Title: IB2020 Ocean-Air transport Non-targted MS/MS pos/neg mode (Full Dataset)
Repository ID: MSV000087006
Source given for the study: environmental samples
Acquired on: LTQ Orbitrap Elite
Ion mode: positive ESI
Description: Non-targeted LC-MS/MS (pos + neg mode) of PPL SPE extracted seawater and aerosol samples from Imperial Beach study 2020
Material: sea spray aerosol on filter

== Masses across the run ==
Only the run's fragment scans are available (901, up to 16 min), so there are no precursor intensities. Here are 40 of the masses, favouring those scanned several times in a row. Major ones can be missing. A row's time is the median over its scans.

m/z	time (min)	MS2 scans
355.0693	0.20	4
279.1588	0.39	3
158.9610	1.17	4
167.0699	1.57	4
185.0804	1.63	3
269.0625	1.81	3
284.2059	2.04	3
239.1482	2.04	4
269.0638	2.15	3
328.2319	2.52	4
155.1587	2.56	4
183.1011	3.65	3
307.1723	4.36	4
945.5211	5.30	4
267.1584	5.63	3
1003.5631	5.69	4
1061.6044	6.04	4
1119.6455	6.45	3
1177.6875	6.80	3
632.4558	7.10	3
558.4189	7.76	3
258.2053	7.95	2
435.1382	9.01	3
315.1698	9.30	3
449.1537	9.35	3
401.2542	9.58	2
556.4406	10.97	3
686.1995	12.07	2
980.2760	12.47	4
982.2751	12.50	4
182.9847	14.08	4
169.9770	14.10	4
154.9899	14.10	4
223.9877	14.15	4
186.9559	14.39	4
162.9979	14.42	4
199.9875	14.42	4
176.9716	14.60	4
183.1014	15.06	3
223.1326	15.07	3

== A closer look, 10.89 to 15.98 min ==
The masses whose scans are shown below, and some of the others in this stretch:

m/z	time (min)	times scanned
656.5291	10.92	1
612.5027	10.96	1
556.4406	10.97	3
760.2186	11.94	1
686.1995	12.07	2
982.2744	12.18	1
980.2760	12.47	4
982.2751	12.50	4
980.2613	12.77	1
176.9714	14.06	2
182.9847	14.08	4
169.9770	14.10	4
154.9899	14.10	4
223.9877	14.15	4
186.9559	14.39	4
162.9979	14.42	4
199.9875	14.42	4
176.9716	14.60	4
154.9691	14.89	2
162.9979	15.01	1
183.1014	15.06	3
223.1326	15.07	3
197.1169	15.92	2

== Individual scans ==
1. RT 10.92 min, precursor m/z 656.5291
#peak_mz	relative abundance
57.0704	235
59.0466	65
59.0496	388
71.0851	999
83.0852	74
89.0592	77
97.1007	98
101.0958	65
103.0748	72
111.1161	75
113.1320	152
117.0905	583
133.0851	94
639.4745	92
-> Ion C34H74NO10+, likely [M+NH4]+ of C34H70O10; structure open.
Assigned peaks: 57.0704 C4H9+; 59.0496 C3H7O+; 71.0851 C5H11+; 83.0852 C6H11+; 97.1007 C7H13+; 101.0958 C6H13O+; 103.0748 C5H11O2+; 111.1161 C8H15+; 113.1320 C8H17+; 117.0905 C6H13O2+

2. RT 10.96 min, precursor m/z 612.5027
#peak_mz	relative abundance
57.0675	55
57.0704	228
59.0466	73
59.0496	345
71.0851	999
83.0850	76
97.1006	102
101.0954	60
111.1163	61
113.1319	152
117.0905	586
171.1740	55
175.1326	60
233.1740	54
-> Ion C32H70NO9+, likely [M+NH4]+ of C32H66O9; structure open.
Assigned peaks: 57.0704 C4H9+; 59.0496 C3H7O+; 71.0851 C5H11+; 83.0850 C6H11+; 97.1006 C7H13+; 101.0954 C6H13O+; 111.1163 C8H15+; 113.1319 C8H17+; 117.0905 C6H13O2+; 171.1740 C11H23O+; 175.1326 C9H19O3+; 233.1740 C12H25O4+
Chance of each structure for C32H66O9 [M+NH4]+: CCCCCCCCOCC(C)OCC(C)OCC(C)OCC(C)OCC(C)OCC(C)OCC(C)OCC(C)O (in silico): 0.11; CCCCC(CC)COCC(C)OCC(C)OCC(C)OCC(C)OCC(C)OCC(C)OCC(C)OCC(C)O (in silico): 0.05; none of these: 0.84

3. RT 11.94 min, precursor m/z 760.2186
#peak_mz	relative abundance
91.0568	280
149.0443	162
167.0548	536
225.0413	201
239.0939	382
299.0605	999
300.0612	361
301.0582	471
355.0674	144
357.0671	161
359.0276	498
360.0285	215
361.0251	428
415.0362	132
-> Reads as siloxane background ion.

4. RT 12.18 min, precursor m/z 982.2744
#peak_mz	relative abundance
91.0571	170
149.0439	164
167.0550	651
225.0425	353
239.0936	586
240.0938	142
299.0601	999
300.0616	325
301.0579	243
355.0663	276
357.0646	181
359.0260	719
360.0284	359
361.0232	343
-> Reads as siloxane background ion.

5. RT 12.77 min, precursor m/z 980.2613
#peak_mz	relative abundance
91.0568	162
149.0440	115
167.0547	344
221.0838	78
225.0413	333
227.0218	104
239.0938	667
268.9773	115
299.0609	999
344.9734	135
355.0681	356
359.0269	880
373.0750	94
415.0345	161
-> Reads as siloxane background ion.

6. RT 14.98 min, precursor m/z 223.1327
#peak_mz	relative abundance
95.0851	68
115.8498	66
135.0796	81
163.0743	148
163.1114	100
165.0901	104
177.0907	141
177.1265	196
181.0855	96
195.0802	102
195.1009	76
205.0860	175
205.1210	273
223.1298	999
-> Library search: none. No confident formula. Mass differences fit H2O to 205.1210, CH2O2 to 177.1265, C2H6O to 177.0907, C2H4O2 to 163.1114. By mass alone: 163.1114 C11H15O+, 135.0796 C9H11O+, 95.0851 C7H11+.

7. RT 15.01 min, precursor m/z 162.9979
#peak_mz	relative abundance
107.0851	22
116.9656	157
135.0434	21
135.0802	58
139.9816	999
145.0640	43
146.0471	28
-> Reads as inorganic or metal-containing ion.

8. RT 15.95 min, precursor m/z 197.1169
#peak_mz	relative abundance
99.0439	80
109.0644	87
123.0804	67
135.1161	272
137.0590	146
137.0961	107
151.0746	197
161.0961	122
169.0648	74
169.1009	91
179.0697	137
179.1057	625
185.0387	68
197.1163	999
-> Ion C11H17O3+, likely [M+H]+ of C11H16O3; structure open.
Assigned peaks: 99.0439 C5H7O2+ (C6H10O lost); 109.0644 C7H9O+ (C4H8O2 lost); 123.0804 C8H11O+ (C3H6O2 lost); 135.1161 C10H15+ (CH2O3 lost); 137.0590 C8H9O2+ (C3H8O lost); 137.0961 C9H13O+ (C2H4O2 lost); 151.0746 C9H11O2+ (C2H6O lost); 161.0961 C11H13O+ (2 H2O lost); 179.1057 C11H15O2+ (H2O lost); 197.1163 C11H17O3+ precursor
Chance of each structure for C11H16O3 [M+H]+: Loliolide, CC1(C)CC(O)CC2(C)OC(=O)C=C12: 0.44; none of these: 0.56

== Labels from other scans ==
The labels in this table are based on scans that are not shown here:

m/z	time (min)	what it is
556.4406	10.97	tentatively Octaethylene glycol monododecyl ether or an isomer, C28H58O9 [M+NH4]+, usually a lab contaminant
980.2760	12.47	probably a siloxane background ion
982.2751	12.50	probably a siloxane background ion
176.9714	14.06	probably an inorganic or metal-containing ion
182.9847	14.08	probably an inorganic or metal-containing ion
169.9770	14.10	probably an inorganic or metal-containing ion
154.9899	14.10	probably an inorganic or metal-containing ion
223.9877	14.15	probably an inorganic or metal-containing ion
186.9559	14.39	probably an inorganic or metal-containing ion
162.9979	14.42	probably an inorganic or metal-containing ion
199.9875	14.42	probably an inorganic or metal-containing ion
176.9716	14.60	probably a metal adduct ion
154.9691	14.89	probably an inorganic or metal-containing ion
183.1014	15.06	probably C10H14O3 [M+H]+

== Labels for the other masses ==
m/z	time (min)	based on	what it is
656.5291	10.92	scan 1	probably C34H70O10 [M+NH4]+
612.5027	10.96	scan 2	probably C32H66O9 [M+NH4]+
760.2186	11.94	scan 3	probably a siloxane background ion
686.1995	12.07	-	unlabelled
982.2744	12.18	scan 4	probably a siloxane background ion
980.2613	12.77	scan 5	probably a siloxane background ion
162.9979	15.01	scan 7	probably an inorganic or metal-containing ion
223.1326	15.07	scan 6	unlabelled
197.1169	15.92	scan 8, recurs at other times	probably C11H16O3 [M+H]+ (perhaps background, or a peak's tail)